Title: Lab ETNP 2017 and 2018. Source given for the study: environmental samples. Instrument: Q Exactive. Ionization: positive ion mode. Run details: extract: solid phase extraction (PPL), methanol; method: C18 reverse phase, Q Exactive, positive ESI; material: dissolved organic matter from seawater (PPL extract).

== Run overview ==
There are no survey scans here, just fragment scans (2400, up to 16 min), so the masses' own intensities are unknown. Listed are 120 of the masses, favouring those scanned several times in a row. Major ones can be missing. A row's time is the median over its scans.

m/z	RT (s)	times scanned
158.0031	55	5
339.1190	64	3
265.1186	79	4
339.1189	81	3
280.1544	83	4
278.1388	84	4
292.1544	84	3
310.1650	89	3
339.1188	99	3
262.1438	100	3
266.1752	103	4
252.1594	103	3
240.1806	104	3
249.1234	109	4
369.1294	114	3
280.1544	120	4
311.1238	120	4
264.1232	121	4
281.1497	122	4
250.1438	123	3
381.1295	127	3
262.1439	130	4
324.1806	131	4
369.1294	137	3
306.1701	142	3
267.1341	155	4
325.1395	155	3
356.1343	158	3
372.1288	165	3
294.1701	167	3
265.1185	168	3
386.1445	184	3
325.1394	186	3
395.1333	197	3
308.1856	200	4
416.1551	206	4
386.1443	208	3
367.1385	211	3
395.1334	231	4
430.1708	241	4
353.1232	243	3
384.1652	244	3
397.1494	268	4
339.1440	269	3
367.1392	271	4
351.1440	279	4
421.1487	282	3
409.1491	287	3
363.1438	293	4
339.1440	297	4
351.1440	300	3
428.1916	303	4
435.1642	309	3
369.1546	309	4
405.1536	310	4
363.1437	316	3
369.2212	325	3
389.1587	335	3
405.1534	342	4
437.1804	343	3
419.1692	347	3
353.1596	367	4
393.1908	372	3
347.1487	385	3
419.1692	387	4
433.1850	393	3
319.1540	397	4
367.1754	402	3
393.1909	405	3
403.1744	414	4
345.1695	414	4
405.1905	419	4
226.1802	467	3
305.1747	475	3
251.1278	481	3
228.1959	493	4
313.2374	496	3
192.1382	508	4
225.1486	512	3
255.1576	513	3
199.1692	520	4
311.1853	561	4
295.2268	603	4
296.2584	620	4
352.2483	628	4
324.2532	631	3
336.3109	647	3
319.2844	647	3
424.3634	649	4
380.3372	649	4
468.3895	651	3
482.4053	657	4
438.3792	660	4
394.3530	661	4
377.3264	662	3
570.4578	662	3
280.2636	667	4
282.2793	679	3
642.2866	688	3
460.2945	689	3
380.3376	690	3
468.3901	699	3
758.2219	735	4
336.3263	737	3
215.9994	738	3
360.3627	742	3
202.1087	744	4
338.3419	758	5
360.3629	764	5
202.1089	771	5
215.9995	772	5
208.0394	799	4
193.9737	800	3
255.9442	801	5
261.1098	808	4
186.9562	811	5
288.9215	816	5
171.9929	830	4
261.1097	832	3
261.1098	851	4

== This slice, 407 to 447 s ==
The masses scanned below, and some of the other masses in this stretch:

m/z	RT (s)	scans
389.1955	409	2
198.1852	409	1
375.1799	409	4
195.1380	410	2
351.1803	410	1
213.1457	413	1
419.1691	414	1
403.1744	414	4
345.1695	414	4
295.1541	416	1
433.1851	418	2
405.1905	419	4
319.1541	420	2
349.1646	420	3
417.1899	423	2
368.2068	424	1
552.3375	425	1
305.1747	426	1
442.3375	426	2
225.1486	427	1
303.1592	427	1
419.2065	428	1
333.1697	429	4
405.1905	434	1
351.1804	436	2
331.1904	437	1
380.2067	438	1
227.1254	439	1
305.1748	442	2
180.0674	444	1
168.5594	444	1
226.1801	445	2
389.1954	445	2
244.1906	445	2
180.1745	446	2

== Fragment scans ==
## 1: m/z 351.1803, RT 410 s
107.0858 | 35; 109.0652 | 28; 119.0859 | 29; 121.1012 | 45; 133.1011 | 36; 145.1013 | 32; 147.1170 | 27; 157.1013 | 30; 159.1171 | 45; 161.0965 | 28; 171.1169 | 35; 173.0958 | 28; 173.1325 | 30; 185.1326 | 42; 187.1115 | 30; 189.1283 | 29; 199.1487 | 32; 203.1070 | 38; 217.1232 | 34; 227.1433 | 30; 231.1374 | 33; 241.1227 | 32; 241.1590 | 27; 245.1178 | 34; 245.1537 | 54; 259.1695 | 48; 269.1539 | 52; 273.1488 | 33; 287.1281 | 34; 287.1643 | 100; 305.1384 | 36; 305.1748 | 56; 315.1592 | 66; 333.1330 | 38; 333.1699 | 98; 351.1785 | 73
Ion C19H27O6+, likely [M+H]+ of C19H26O6; structure open.
Fragment ions: m/z 351.1785 C19H27O6+ (precursor); m/z 333.1699 C19H25O5+ (loss of H2O); m/z 315.1592 C19H23O4+ (loss of 2 H2O); m/z 305.1748 C18H25O4+ (loss of CH2O2); m/z 305.1384 C17H21O5+ (loss of C2H6O); m/z 287.1643 C18H23O3+ (loss of CH2O2 + H2O); m/z 287.1281 C17H19O4+; m/z 273.1488 C17H21O3+ (loss of C2H6O3); m/z 269.1539 C18H21O2+; m/z 259.1695 C17H23O2+ (loss of C2H4O4); m/z 245.1537 C16H21O2+ (loss of C3H6O4); m/z 245.1178 C15H17O3+ (loss of C4H10O3); m/z 241.1590 C17H21O+ (loss of C2H6O5); m/z 241.1227 C16H17O2+; m/z 231.1374 C15H19O2+ (loss of C4H8O4); m/z 227.1433 C16H19O+ (loss of C3H8O5); m/z 217.1232 C14H17O2+ (loss of C5H10O4); m/z 203.1070 C13H15O2+ (loss of C6H12O4); m/z 199.1487 C15H19+ (loss of C4H8O6); m/z 189.1283 C13H17O+ (loss of C6H10O5); m/z 187.1115 C13H15O+ (loss of C6H12O5); m/z 185.1326 C14H17+ (loss of C5H10O6); m/z 173.1325 C13H17+ (loss of C6H10O6); m/z 173.0958 C12H13O+ (loss of C7H14O5); m/z 171.1169 C13H15+ (loss of C6H12O6); m/z 161.0965 C11H13O+ (loss of C8H14O5); m/z 159.1171 C12H15+ (loss of C7H12O6); m/z 157.1013 C12H13+ (loss of C7H14O6); m/z 147.1170 C11H15+; m/z 145.1013 C11H13+; m/z 133.1011 C10H13+; m/z 121.1012 C9H13+; m/z 119.0859 C9H11+; m/z 109.0652 C7H9O+; m/z 107.0858 C8H11+

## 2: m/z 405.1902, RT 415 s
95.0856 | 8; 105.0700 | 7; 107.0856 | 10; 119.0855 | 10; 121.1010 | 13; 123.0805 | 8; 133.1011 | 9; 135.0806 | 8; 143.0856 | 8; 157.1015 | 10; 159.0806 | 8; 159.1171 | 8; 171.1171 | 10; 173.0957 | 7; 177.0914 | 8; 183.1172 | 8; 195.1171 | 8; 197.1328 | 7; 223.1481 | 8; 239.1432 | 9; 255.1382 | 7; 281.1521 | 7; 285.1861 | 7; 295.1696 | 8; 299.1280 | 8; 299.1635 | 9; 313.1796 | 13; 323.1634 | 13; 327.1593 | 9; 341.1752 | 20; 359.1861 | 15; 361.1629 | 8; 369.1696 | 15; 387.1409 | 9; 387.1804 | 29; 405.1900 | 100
Ion C22H29O7+, likely [M+H]+ of C22H28O7; structure open.
Fragment ions: m/z 405.1900 C22H29O7+ (precursor); m/z 387.1804 C22H27O6+ (loss of H2O); m/z 369.1696 C22H25O5+ (loss of 2 H2O); m/z 359.1861 C21H27O5+ (loss of CH2O2); m/z 341.1752 C21H25O4+ (loss of CH2O2 + H2O); m/z 327.1593 C20H23O4+ (loss of C2H6O3); m/z 323.1634 C21H23O3+; m/z 313.1796 C20H25O3+ (loss of C2H4O4); m/z 299.1635 C19H23O3+ (loss of C3H6O4); m/z 299.1280 C18H19O4+ (loss of C4H10O3); m/z 295.1696 C20H23O2+ (loss of C2H6O5); m/z 255.1382 C17H19O2+ (loss of C5H10O5); m/z 239.1432 C17H19O+ (loss of C5H10O6); m/z 223.1481 C17H19+ (loss of C5H10O7); m/z 197.1328 C15H17+; m/z 195.1171 C15H15+; m/z 183.1172 C14H15+; m/z 177.0914 C11H13O2+; m/z 173.0957 C12H13O+; m/z 171.1171 C13H15+; m/z 159.1171 C12H15+; m/z 159.0806 C11H11O+; m/z 157.1015 C12H13+; m/z 143.0856 C11H11+; m/z 135.0806 C9H11O+; m/z 133.1011 C10H13+; m/z 123.0805 C8H11O+; m/z 121.1010 C9H13+; m/z 119.0855 C9H11+; m/z 107.0856 C8H11+; m/z 105.0700 C8H9+; m/z 95.0856 C7H11+

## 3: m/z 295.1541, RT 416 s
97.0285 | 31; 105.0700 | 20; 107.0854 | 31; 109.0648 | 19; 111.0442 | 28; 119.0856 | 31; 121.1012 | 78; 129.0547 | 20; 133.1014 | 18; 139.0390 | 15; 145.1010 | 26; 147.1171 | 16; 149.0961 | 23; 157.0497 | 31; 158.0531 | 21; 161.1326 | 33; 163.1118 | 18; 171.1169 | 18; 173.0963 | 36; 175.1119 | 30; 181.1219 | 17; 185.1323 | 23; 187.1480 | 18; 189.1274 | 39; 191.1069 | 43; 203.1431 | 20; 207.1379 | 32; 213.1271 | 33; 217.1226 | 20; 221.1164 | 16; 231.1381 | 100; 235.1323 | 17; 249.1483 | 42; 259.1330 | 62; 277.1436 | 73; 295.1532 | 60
Ion C16H23O5+, likely [M+H]+ of C16H22O5; structure open.
Fragment ions: m/z 295.1532 C16H23O5+ (precursor); m/z 277.1436 C16H21O4+ (loss of H2O); m/z 259.1330 C16H19O3+ (loss of 2 H2O); m/z 249.1483 C15H21O3+ (loss of CH2O2); m/z 235.1323 C14H19O3+ (loss of C2H4O2); m/z 231.1381 C15H19O2+ (loss of CH2O2 + H2O); m/z 221.1164 C13H17O3+ (loss of C3H6O2); m/z 217.1226 C14H17O2+ (loss of C2H6O3); m/z 213.1271 C15H17O+; m/z 207.1379 C13H19O2+ (loss of C3H4O3); m/z 203.1431 C14H19O+ (loss of C2H4O4); m/z 191.1069 C12H15O2+ (loss of C4H8O3); m/z 189.1274 C13H17O+ (loss of C3H6O4); m/z 187.1480 C14H19+ (loss of C2H4O5); m/z 185.1323 C14H17+ (loss of C2H6O5); m/z 181.1219 C11H17O2+ (loss of C5H6O3); m/z 175.1119 C12H15O+ (loss of C4H8O4); m/z 173.0963 C12H13O+ (loss of C4H10O4); m/z 171.1169 C13H15+ (loss of C3H8O5); m/z 163.1118 C11H15O+ (loss of C5H8O4); m/z 161.1326 C12H17+ (loss of C4H6O5); m/z 157.0497 C7H9O4+ (loss of C9H14O); m/z 149.0961 C10H13O+ (loss of C6H10O4); m/z 147.1171 C11H15+ (loss of C5H8O5); m/z 145.1010 C11H13+ (loss of C5H10O5); m/z 139.0390 C7H7O3+ (loss of C9H16O2); m/z 133.1014 C10H13+ (loss of C6H10O5); m/z 129.0547 C6H9O3+ (loss of C10H14O2); m/z 121.1012 C9H13+ (loss of C7H10O5); m/z 119.0856 C9H11+ (loss of C7H12O5); m/z 111.0442 C6H7O2+ (loss of C10H16O3); m/z 109.0648 C7H9O+ (loss of C9H14O4); m/z 107.0854 C8H11+ (loss of C8H12O5); m/z 105.0700 C8H9+ (loss of C8H14O5); m/z 97.0285 C5H5O2+ (loss of C11H18O3)

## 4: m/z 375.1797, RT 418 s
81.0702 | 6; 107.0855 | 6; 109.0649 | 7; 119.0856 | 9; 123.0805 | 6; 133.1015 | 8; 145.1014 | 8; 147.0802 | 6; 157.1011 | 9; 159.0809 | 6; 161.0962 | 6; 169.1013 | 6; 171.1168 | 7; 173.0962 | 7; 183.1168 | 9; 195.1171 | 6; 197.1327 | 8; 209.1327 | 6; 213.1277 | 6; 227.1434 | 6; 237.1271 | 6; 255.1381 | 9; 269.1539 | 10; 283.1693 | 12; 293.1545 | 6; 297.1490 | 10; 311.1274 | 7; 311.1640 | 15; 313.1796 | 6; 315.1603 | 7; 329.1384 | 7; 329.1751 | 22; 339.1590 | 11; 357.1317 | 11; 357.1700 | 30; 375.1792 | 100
Composition C21H27O6+; not identified further.
Fragment ions: m/z 375.1792 C21H27O6+ (precursor); m/z 357.1700 C21H25O5+ (loss of H2O); m/z 339.1590 C21H23O4+ (loss of 2 H2O); m/z 329.1751 C20H25O4+ (loss of CH2O2); m/z 329.1384 C19H21O5+ (loss of C2H6O); m/z 313.1796 C20H25O3+ (loss of CH2O3); m/z 311.1640 C20H23O3+ (loss of CH2O2 + H2O); m/z 311.1274 C19H19O4+; m/z 297.1490 C19H21O3+ (loss of C2H6O3); m/z 293.1545 C20H21O2+; m/z 283.1693 C19H23O2+ (loss of C2H4O4); m/z 269.1539 C18H21O2+ (loss of C3H6O4); m/z 255.1381 C17H19O2+ (loss of C4H8O4); m/z 237.1271 C17H17O+ (loss of C4H10O5); m/z 227.1434 C16H19O+ (loss of C5H8O5); m/z 213.1277 C15H17O+ (loss of C6H10O5); m/z 209.1327 C16H17+ (loss of C5H10O6); m/z 197.1327 C15H17+ (loss of C6H10O6); m/z 195.1171 C15H15+ (loss of C6H12O6); m/z 183.1168 C14H15+ (loss of C7H12O6); m/z 173.0962 C12H13O+; m/z 171.1168 C13H15+; m/z 169.1013 C13H13+; m/z 161.0962 C11H13O+; m/z 159.0809 C11H11O+; m/z 157.1011 C12H13+; m/z 147.0802 C10H11O+; m/z 145.1014 C11H13+; m/z 133.1015 C10H13+; m/z 123.0805 C8H11O+; m/z 119.0856 C9H11+; m/z 109.0649 C7H9O+; m/z 107.0855 C8H11+; m/z 81.0702 C6H9+

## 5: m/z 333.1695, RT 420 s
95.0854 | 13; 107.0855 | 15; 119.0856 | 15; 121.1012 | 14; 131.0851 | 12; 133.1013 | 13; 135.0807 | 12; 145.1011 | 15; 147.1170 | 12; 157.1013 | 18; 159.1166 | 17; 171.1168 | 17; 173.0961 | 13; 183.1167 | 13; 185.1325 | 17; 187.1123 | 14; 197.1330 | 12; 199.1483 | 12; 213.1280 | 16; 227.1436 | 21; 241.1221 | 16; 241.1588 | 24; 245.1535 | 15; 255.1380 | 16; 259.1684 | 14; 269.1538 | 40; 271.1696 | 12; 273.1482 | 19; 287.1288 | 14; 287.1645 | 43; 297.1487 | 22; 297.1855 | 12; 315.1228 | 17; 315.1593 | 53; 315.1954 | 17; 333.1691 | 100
Composition C19H25O5+; not identified further.
Fragment ions: m/z 333.1691 C19H25O5+ (precursor); m/z 315.1593 C19H23O4+ (loss of H2O); m/z 297.1487 C19H21O3+ (loss of 2 H2O); m/z 287.1645 C18H23O3+ (loss of CH2O2); m/z 287.1288 C17H19O4+ (loss of C2H6O); m/z 273.1482 C17H21O3+ (loss of C2H4O2); m/z 271.1696 C18H23O2+ (loss of CH2O3); m/z 269.1538 C18H21O2+ (loss of CH2O2 + H2O); m/z 259.1684 C17H23O2+ (loss of C2H2O3); m/z 255.1380 C17H19O2+ (loss of C2H6O3); m/z 245.1535 C16H21O2+ (loss of C3H4O3); m/z 241.1588 C17H21O+ (loss of C2H4O4); m/z 241.1221 C16H17O2+ (loss of C3H8O3); m/z 227.1436 C16H19O+ (loss of C3H6O4); m/z 213.1280 C15H17O+ (loss of C4H8O4); m/z 199.1483 C15H19+ (loss of C4H6O5); m/z 197.1330 C15H17+ (loss of C4H8O5); m/z 187.1123 C13H15O+ (loss of C6H10O4); m/z 185.1325 C14H17+ (loss of C5H8O5); m/z 183.1167 C14H15+ (loss of C5H10O5); m/z 173.0961 C12H13O+ (loss of C7H12O4); m/z 171.1168 C13H15+ (loss of C6H10O5); m/z 159.1166 C12H15+ (loss of C7H10O5); m/z 157.1013 C12H13+ (loss of C7H12O5); m/z 147.1170 C11H15+ (loss of C8H10O5); m/z 145.1011 C11H13+ (loss of C8H12O5); m/z 135.0807 C9H11O+ (loss of C10H14O4); m/z 133.1013 C10H13+; m/z 131.0851 C10H11+; m/z 121.1012 C9H13+; m/z 119.0856 C9H11+; m/z 107.0855 C8H11+; m/z 95.0854 C7H11+

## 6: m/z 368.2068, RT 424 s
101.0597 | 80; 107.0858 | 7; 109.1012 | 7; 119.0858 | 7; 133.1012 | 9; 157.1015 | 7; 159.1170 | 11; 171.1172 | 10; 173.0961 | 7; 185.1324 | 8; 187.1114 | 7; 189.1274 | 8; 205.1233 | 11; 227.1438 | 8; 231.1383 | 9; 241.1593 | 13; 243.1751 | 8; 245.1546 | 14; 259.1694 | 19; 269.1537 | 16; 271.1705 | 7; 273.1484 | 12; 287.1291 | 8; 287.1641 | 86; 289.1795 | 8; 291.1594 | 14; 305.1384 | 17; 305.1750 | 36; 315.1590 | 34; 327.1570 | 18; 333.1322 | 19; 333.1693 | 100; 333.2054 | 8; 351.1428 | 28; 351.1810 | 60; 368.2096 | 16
Ion C19H30NO6+, likely [M+NH4]+ of C19H26O6; structure open.
Fragment ions: m/z 368.2096 C19H30NO6+ (precursor); m/z 351.1810 C19H27O6+ (loss of NH3); m/z 333.1693 C19H25O5+ (loss of H2O + NH3); m/z 315.1590 C19H23O4+ (loss of 2 H2O + NH3); m/z 305.1750 C18H25O4+ (loss of CH5NO2); m/z 305.1384 C17H21O5+; m/z 291.1594 C17H23O4+ (loss of C2H7NO2); m/z 289.1795 C18H25O3+ (loss of CH5NO3); m/z 287.1641 C18H23O3+; m/z 273.1484 C17H21O3+; m/z 269.1537 C18H21O2+; m/z 259.1694 C17H23O2+ (loss of C2H7NO4); m/z 245.1546 C16H21O2+ (loss of C3H9NO4); m/z 243.1751 C17H23O+ (loss of C2H7NO5); m/z 241.1593 C17H21O+; m/z 231.1383 C15H19O2+ (loss of C4H11NO4); m/z 227.1438 C16H19O+; m/z 205.1233 C13H17O2+ (loss of C6H13NO4); m/z 189.1274 C13H17O+ (loss of C6H13NO5); m/z 187.1114 C13H15O+ (loss of C6H15NO5); m/z 185.1324 C14H17+ (loss of C5H13NO6); m/z 173.0961 C12H13O+ (loss of C7H17NO5); m/z 171.1172 C13H15+ (loss of C6H15NO6); m/z 159.1170 C12H15+; m/z 157.1015 C12H13+; m/z 133.1012 C10H13+; m/z 119.0858 C9H11+; m/z 109.1012 C8H13+; m/z 107.0858 C8H11+; m/z 101.0597 C5H9O2+

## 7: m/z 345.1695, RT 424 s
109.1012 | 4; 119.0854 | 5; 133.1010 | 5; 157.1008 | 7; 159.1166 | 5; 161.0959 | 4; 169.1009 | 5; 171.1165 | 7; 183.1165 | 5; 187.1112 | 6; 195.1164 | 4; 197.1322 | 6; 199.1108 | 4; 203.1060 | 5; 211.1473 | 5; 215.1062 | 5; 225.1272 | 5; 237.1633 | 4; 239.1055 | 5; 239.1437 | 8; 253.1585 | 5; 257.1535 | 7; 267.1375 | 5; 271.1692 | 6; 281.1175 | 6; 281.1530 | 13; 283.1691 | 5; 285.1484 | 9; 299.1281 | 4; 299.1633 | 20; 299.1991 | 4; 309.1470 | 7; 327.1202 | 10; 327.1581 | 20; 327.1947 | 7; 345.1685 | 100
Composition C20H25O5+; not identified further.
Fragment ions: m/z 345.1685 C20H25O5+ (precursor); m/z 327.1581 C20H23O4+ (loss of H2O); m/z 299.1633 C19H23O3+ (loss of CH2O2); m/z 299.1281 C18H19O4+ (loss of C2H6O); m/z 285.1484 C18H21O3+ (loss of C2H4O2); m/z 283.1691 C19H23O2+ (loss of CH2O3); m/z 281.1530 C19H21O2+ (loss of CH2O2 + H2O); m/z 281.1175 C18H17O3+; m/z 271.1692 C18H23O2+ (loss of C2H2O3); m/z 267.1375 C18H19O2+ (loss of C2H6O3); m/z 257.1535 C17H21O2+ (loss of C3H4O3); m/z 253.1585 C18H21O+ (loss of C2H4O4); m/z 239.1437 C17H19O+ (loss of C3H6O4); m/z 237.1633 C18H21+ (loss of C2H4O5); m/z 225.1272 C16H17O+ (loss of C4H8O4); m/z 215.1062 C14H15O2+ (loss of C6H10O3); m/z 211.1473 C16H19+ (loss of C4H6O5); m/z 203.1060 C13H15O2+ (loss of C7H10O3); m/z 199.1108 C14H15O+ (loss of C6H10O4); m/z 197.1322 C15H17+ (loss of C5H8O5); m/z 195.1164 C15H15+ (loss of C5H10O5); m/z 187.1112 C13H15O+ (loss of C7H10O4); m/z 183.1165 C14H15+ (loss of C6H10O5); m/z 171.1165 C13H15+ (loss of C7H10O5); m/z 169.1009 C13H13+ (loss of C7H12O5); m/z 161.0959 C11H13O+ (loss of C9H12O4); m/z 159.1166 C12H15+ (loss of C8H10O5); m/z 157.1008 C12H13+ (loss of C8H12O5); m/z 133.1010 C10H13+; m/z 119.0854 C9H11+; m/z 109.1012 C8H13+

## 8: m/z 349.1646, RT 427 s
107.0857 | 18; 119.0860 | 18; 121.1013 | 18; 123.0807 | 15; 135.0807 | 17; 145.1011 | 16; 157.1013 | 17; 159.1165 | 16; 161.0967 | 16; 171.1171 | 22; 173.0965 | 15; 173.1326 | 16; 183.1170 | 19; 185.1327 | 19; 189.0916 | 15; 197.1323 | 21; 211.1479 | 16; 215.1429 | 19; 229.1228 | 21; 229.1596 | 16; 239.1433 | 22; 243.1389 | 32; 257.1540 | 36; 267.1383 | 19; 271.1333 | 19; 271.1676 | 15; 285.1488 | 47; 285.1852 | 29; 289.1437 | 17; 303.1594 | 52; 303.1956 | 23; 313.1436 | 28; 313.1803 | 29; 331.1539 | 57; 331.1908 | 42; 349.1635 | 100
Ion C19H25O6+, likely [M+H]+ of C19H24O6; structure open.
Fragment ions: m/z 349.1635 C19H25O6+ (precursor); m/z 331.1539 C19H23O5+ (loss of H2O); m/z 313.1436 C19H21O4+ (loss of 2 H2O); m/z 303.1594 C18H23O4+ (loss of CH2O2); m/z 289.1437 C17H21O4+ (loss of C2H4O2); m/z 285.1488 C18H21O3+ (loss of CH2O2 + H2O); m/z 271.1333 C17H19O3+ (loss of C2H6O3); m/z 267.1383 C18H19O2+; m/z 257.1540 C17H21O2+ (loss of C2H4O4); m/z 243.1389 C16H19O2+ (loss of C3H6O4); m/z 239.1433 C17H19O+ (loss of C2H6O5); m/z 229.1596 C16H21O+ (loss of C3H4O5); m/z 229.1228 C15H17O2+ (loss of C4H8O4); m/z 215.1429 C15H19O+ (loss of C4H6O5); m/z 211.1479 C16H19+ (loss of C3H6O6); m/z 197.1323 C15H17+ (loss of C4H8O6); m/z 189.0916 C12H13O2+ (loss of C7H12O4); m/z 185.1327 C14H17+ (loss of C5H8O6); m/z 183.1170 C14H15+ (loss of C5H10O6); m/z 173.1326 C13H17+ (loss of C6H8O6); m/z 173.0965 C12H13O+ (loss of C7H12O5); m/z 171.1171 C13H15+ (loss of C6H10O6); m/z 161.0967 C11H13O+ (loss of C8H12O5); m/z 159.1165 C12H15+ (loss of C7H10O6); m/z 157.1013 C12H13+ (loss of C7H12O6); m/z 145.1011 C11H13+; m/z 135.0807 C9H11O+; m/z 123.0807 C8H11O+; m/z 121.1013 C9H13+; m/z 119.0860 C9H11+; m/z 107.0857 C8H11+

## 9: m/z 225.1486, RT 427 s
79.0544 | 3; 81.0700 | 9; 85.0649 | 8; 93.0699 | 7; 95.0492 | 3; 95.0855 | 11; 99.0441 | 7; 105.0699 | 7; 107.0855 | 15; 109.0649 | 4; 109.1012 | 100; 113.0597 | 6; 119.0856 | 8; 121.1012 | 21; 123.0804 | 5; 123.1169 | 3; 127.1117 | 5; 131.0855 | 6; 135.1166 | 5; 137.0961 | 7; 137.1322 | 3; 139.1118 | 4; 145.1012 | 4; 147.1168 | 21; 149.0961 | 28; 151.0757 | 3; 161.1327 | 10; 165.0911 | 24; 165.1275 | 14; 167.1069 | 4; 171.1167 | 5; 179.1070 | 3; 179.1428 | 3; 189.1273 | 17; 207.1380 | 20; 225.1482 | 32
Ion C13H21O3+, likely [M+H]+ of C13H20O3; structure open.
Fragment ions: m/z 225.1482 C13H21O3+ (precursor); m/z 207.1380 C13H19O2+ (loss of H2O); m/z 189.1273 C13H17O+ (loss of 2 H2O); m/z 171.1167 C13H15+ (loss of 3 H2O); m/z 165.1275 C11H17O+ (loss of C2H4O2); m/z 165.0911 C10H13O2+ (loss of C3H8O); m/z 161.1327 C12H17+ (loss of CH2O2 + H2O); m/z 149.0961 C10H13O+ (loss of C3H8O2); m/z 147.1168 C11H15+ (loss of C2H6O3); m/z 145.1012 C11H13+; m/z 139.1118 C9H15O+ (loss of C4H6O2); m/z 137.0961 C9H13O+ (loss of C4H8O2); m/z 135.1166 C10H15+ (loss of C3H6O3); m/z 131.0855 C10H11+; m/z 127.1117 C8H15O+ (loss of C5H6O2); m/z 123.0804 C8H11O+ (loss of C5H10O2); m/z 121.1012 C9H13+ (loss of C4H8O3); m/z 119.0856 C9H11+ (loss of C4H10O3); m/z 113.0597 C6H9O2+ (loss of C7H12O); m/z 109.1012 C8H13+ (loss of C5H8O3); m/z 109.0649 C7H9O+ (loss of C6H12O2); m/z 107.0855 C8H11+ (loss of C5H10O3); m/z 105.0699 C8H9+ (loss of C5H12O3); m/z 99.0441 C5H7O2+ (loss of C8H14O); m/z 95.0855 C7H11+ (loss of C6H10O3); m/z 93.0699 C7H9+ (loss of C6H12O3); m/z 85.0649 C5H9O+ (loss of C8H12O2); m/z 81.0700 C6H9+ (loss of C7H12O3)

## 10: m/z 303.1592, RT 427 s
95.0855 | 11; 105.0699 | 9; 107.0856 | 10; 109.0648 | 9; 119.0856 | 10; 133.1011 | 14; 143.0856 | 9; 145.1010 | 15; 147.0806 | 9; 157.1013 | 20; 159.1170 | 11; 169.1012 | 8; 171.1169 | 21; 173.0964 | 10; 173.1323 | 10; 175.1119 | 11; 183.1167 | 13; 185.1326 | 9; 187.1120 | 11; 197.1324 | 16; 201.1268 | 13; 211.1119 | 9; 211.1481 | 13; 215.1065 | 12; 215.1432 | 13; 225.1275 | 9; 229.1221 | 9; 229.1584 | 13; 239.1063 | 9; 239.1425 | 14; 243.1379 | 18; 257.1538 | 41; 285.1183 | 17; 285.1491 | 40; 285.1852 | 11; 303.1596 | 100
Composition C18H23O4+; not identified further.
Fragment ions: m/z 303.1596 C18H23O4+ (precursor); m/z 285.1491 C18H21O3+ (loss of H2O); m/z 257.1538 C17H21O2+ (loss of CH2O2); m/z 243.1379 C16H19O2+ (loss of C2H4O2); m/z 239.1425 C17H19O+ (loss of CH2O2 + H2O); m/z 239.1063 C16H15O2+; m/z 229.1584 C16H21O+ (loss of C2H2O3); m/z 229.1221 C15H17O2+ (loss of C3H6O2); m/z 225.1275 C16H17O+ (loss of C2H6O3); m/z 215.1432 C15H19O+ (loss of C3H4O3); m/z 215.1065 C14H15O2+ (loss of C4H8O2); m/z 211.1481 C16H19+ (loss of C2H4O4); m/z 211.1119 C15H15O+ (loss of C3H8O3); m/z 201.1268 C14H17O+ (loss of C4H6O3); m/z 197.1324 C15H17+ (loss of C3H6O4); m/z 187.1120 C13H15O+ (loss of C5H8O3); m/z 185.1326 C14H17+ (loss of C4H6O4); m/z 183.1167 C14H15+ (loss of C4H8O4); m/z 175.1119 C12H15O+ (loss of C6H8O3); m/z 173.1323 C13H17+ (loss of C5H6O4); m/z 173.0964 C12H13O+ (loss of C6H10O3); m/z 171.1169 C13H15+ (loss of C5H8O4); m/z 169.1012 C13H13+ (loss of C5H10O4); m/z 159.1170 C12H15+ (loss of C6H8O4); m/z 157.1013 C12H13+ (loss of C6H10O4); m/z 147.0806 C10H11O+ (loss of C8H12O3); m/z 145.1010 C11H13+ (loss of C7H10O4); m/z 143.0856 C11H11+ (loss of C7H12O4); m/z 133.1011 C10H13+ (loss of C8H10O4); m/z 119.0856 C9H11+ (loss of C9H12O4); m/z 109.0648 C7H9O+ (loss of C11H14O3); m/z 107.0856 C8H11+ (loss of C10H12O4); m/z 105.0699 C8H9+ (loss of C10H14O4); m/z 95.0855 C7H11+

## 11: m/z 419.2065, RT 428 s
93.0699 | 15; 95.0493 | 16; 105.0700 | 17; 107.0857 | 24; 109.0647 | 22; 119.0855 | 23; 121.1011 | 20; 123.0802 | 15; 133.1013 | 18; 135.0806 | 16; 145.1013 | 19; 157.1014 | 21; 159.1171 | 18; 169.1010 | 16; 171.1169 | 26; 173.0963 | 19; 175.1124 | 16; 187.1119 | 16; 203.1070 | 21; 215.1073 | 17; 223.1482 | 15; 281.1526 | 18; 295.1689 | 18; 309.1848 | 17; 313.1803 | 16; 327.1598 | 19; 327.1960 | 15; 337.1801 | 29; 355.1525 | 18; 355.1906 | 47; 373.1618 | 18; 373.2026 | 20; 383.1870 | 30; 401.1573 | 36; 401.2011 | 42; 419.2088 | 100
Composition C23H31O7+; not identified further.
Fragment ions: m/z 419.2088 C23H31O7+ (precursor); m/z 355.1906 C22H27O4+ (loss of CH2O2 + H2O); m/z 337.1801 C22H25O3+; m/z 327.1960 C21H27O3+ (loss of C2H4O4); m/z 327.1598 C20H23O4+ (loss of C3H8O3); m/z 313.1803 C20H25O3+ (loss of C3H6O4); m/z 309.1848 C21H25O2+ (loss of C2H6O5); m/z 295.1689 C20H23O2+ (loss of C3H8O5); m/z 223.1482 C17H19+ (loss of C6H12O7); m/z 215.1073 C14H15O2+; m/z 203.1070 C13H15O2+; m/z 187.1119 C13H15O+; m/z 175.1124 C12H15O+; m/z 173.0963 C12H13O+; m/z 171.1169 C13H15+; m/z 169.1010 C13H13+; m/z 159.1171 C12H15+; m/z 157.1014 C12H13+; m/z 145.1013 C11H13+; m/z 135.0806 C9H11O+; m/z 133.1013 C10H13+; m/z 123.0802 C8H11O+; m/z 121.1011 C9H13+; m/z 119.0855 C9H11+; m/z 109.0647 C7H9O+; m/z 107.0857 C8H11+; m/z 105.0700 C8H9+; m/z 95.0493 C6H7O+; m/z 93.0699 C7H9+

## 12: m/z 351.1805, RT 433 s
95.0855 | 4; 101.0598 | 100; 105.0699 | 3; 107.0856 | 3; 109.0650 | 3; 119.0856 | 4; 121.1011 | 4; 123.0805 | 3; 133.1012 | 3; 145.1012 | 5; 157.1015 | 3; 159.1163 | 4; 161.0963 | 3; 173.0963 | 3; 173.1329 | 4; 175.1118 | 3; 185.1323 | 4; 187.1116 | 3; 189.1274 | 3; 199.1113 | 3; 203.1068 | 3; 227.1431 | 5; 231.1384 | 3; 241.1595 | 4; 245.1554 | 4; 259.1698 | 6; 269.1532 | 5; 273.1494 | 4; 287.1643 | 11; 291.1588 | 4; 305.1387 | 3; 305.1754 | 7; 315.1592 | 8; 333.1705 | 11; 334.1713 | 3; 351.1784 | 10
Ion C19H27O6+, likely [M+H]+ of C19H26O6; structure open.
Fragment ions: m/z 351.1784 C19H27O6+ (precursor); m/z 333.1705 C19H25O5+ (loss of H2O); m/z 315.1592 C19H23O4+ (loss of 2 H2O); m/z 305.1754 C18H25O4+ (loss of CH2O2); m/z 287.1643 C18H23O3+ (loss of CH2O2 + H2O); m/z 269.1532 C18H21O2+; m/z 259.1698 C17H23O2+ (loss of C2H4O4); m/z 227.1431 C16H19O+ (loss of C3H8O5); m/z 145.1012 C11H13+; m/z 121.1011 C9H13+; m/z 101.0598 C5H9O2+

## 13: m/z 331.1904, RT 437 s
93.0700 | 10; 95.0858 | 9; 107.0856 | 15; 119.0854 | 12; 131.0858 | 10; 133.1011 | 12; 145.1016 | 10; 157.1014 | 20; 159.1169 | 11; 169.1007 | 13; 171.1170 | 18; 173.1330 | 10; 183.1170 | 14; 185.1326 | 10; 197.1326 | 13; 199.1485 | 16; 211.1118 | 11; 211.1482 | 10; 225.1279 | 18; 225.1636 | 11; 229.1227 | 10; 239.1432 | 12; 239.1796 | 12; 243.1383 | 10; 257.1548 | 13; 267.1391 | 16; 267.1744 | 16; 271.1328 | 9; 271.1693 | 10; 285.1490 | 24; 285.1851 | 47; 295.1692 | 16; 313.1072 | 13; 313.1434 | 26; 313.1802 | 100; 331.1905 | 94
Composition C20H27O4+; not identified further.
Fragment ions: m/z 331.1905 C20H27O4+ (precursor); m/z 313.1802 C20H25O3+ (loss of H2O); m/z 295.1692 C20H23O2+ (loss of 2 H2O); m/z 285.1851 C19H25O2+ (loss of CH2O2); m/z 285.1490 C18H21O3+ (loss of C2H6O); m/z 271.1693 C18H23O2+ (loss of C2H4O2); m/z 271.1328 C17H19O3+ (loss of C3H8O); m/z 267.1744 C19H23O+ (loss of CH2O2 + H2O); m/z 243.1383 C16H19O2+ (loss of C4H8O2); m/z 239.1796 C18H23+ (loss of C2H4O4); m/z 239.1432 C17H19O+ (loss of C3H8O3); m/z 229.1227 C15H17O2+ (loss of C5H10O2); m/z 225.1636 C17H21+ (loss of C3H6O4); m/z 225.1279 C16H17O+ (loss of C4H10O3); m/z 211.1482 C16H19+ (loss of C4H8O4); m/z 211.1118 C15H15O+ (loss of C5H12O3); m/z 199.1485 C15H19+ (loss of C5H8O4); m/z 197.1326 C15H17+ (loss of C5H10O4); m/z 185.1326 C14H17+ (loss of C6H10O4); m/z 183.1170 C14H15+ (loss of C6H12O4); m/z 173.1330 C13H17+ (loss of C7H10O4); m/z 171.1170 C13H15+ (loss of C7H12O4); m/z 169.1007 C13H13+ (loss of C7H14O4); m/z 159.1169 C12H15+ (loss of C8H12O4); m/z 157.1014 C12H13+ (loss of C8H14O4); m/z 145.1016 C11H13+ (loss of C9H14O4); m/z 133.1011 C10H13+ (loss of C10H14O4); m/z 131.0858 C10H11+; m/z 119.0854 C9H11+; m/z 107.0856 C8H11+; m/z 95.0858 C7H11+; m/z 93.0700 C7H9+

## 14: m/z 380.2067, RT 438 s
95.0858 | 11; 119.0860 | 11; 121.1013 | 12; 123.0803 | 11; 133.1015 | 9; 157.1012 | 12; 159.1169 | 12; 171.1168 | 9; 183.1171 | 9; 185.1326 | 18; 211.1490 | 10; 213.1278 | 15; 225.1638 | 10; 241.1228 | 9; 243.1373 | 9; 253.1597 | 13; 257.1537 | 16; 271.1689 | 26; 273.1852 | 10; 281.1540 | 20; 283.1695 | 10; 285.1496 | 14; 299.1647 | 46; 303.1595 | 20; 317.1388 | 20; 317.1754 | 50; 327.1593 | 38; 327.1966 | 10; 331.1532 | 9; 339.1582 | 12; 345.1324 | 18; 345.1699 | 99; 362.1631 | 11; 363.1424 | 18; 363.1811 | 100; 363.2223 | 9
Ion C20H30NO6+, likely [M+NH4]+ of C20H26O6; structure open.
Fragment ions: m/z 363.1811 C20H27O6+ (loss of NH3); m/z 345.1699 C20H25O5+ (loss of H2O + NH3); m/z 331.1532 C19H23O5+; m/z 327.1593 C20H23O4+ (loss of 2 H2O + NH3); m/z 317.1754 C19H25O4+ (loss of CH5NO2); m/z 317.1388 C18H21O5+; m/z 303.1595 C18H23O4+ (loss of C2H7NO2); m/z 299.1647 C19H23O3+; m/z 285.1496 C18H21O3+; m/z 283.1695 C19H23O2+; m/z 281.1540 C19H21O2+; m/z 273.1852 C18H25O2+ (loss of C2H5NO4); m/z 271.1689 C18H23O2+ (loss of C2H7NO4); m/z 257.1537 C17H21O2+ (loss of C3H9NO4); m/z 253.1597 C18H21O+; m/z 243.1373 C16H19O2+ (loss of C4H11NO4); m/z 225.1638 C17H21+ (loss of C3H9NO6); m/z 213.1278 C15H17O+ (loss of C5H13NO5); m/z 211.1490 C16H19+ (loss of C4H11NO6); m/z 185.1326 C14H17+ (loss of C6H13NO6); m/z 183.1171 C14H15+ (loss of C6H15NO6); m/z 171.1168 C13H15+; m/z 159.1169 C12H15+; m/z 157.1012 C12H13+; m/z 133.1015 C10H13+; m/z 123.0803 C8H11O+; m/z 121.1013 C9H13+; m/z 119.0860 C9H11+; m/z 95.0858 C7H11+

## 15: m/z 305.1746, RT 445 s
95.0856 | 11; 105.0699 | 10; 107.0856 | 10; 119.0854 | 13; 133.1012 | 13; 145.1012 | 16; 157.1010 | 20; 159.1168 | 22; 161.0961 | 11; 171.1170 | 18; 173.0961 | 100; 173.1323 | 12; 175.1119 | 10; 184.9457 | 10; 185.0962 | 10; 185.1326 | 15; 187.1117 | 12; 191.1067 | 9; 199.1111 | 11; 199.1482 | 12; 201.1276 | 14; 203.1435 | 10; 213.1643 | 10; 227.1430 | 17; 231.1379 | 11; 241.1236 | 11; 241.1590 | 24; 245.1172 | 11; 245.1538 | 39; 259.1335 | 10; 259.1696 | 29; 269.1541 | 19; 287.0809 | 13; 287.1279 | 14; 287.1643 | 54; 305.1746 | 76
Composition C18H25O4+; not identified further.
Fragment ions: m/z 305.1746 C18H25O4+ (precursor); m/z 287.1643 C18H23O3+ (loss of H2O); m/z 269.1541 C18H21O2+ (loss of 2 H2O); m/z 259.1696 C17H23O2+ (loss of CH2O2); m/z 259.1335 C16H19O3+ (loss of C2H6O); m/z 245.1538 C16H21O2+ (loss of C2H4O2); m/z 245.1172 C15H17O3+ (loss of C3H8O); m/z 241.1590 C17H21O+ (loss of CH2O2 + H2O); m/z 231.1379 C15H19O2+ (loss of C3H6O2); m/z 227.1430 C16H19O+ (loss of C2H6O3); m/z 213.1643 C16H21+ (loss of C2H4O4); m/z 203.1435 C14H19O+ (loss of C4H6O3); m/z 201.1276 C14H17O+ (loss of C4H8O3); m/z 199.1482 C15H19+ (loss of C3H6O4); m/z 199.1111 C14H15O+ (loss of C4H10O3); m/z 191.1067 C12H15O2+ (loss of C6H10O2); m/z 187.1117 C13H15O+ (loss of C5H10O3); m/z 185.1326 C14H17+ (loss of C4H8O4); m/z 185.0962 C13H13O+ (loss of C5H12O3); m/z 175.1119 C12H15O+ (loss of C6H10O3); m/z 173.1323 C13H17+ (loss of C5H8O4); m/z 173.0961 C12H13O+ (loss of C6H12O3); m/z 171.1170 C13H15+ (loss of C5H10O4); m/z 161.0961 C11H13O+ (loss of C7H12O3); m/z 159.1168 C12H15+ (loss of C6H10O4); m/z 157.1010 C12H13+ (loss of C6H12O4); m/z 145.1012 C11H13+ (loss of C7H12O4); m/z 133.1012 C10H13+ (loss of C8H12O4); m/z 119.0854 C9H11+ (loss of C9H14O4); m/z 107.0856 C8H11+ (loss of C10H14O4); m/z 105.0699 C8H9+; m/z 95.0856 C7H11+

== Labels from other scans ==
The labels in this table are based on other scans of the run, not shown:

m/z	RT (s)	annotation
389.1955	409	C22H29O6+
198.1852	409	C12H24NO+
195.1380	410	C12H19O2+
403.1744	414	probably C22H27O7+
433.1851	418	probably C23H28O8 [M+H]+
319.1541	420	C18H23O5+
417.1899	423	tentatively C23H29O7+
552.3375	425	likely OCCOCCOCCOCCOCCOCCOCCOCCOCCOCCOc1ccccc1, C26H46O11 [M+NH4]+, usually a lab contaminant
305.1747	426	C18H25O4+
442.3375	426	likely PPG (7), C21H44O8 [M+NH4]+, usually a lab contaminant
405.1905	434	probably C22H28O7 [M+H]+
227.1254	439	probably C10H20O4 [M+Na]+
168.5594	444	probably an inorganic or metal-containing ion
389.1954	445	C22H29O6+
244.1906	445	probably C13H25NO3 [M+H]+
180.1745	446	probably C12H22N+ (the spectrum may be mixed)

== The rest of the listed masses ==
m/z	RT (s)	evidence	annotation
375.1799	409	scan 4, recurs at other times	C21H27O6+ (perhaps background, or a peak's tail)
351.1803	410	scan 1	probably C19H26O6 [M+H]+
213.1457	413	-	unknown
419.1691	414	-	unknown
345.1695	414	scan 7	C20H25O5+
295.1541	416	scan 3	probably C16H22O5 [M+H]+
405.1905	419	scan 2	probably C22H28O7 [M+H]+
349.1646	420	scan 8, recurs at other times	probably C19H24O6 [M+H]+ (perhaps background, or a peak's tail)
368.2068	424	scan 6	probably C19H26O6 [M+NH4]+
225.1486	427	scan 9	probably C13H20O3 [M+H]+
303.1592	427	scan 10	C18H23O4+
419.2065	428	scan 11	C23H31O7+
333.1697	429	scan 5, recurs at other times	C19H25O5+ (perhaps background, or a peak's tail)
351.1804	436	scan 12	probably C19H26O6 [M+H]+
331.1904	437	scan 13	C20H27O4+
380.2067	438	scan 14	probably C20H26O6 [M+NH4]+
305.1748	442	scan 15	C18H25O4+
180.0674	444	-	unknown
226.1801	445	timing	probably [M+H-H2O]+ of the molecule that gives 244.1906 (C13H25NO3)

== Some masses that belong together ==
- At 445 s, 2 masses probably come from one molecule, C13H25NO3: 244.1906 [M+H]+ and 226.1801 [M+H-H2O]+.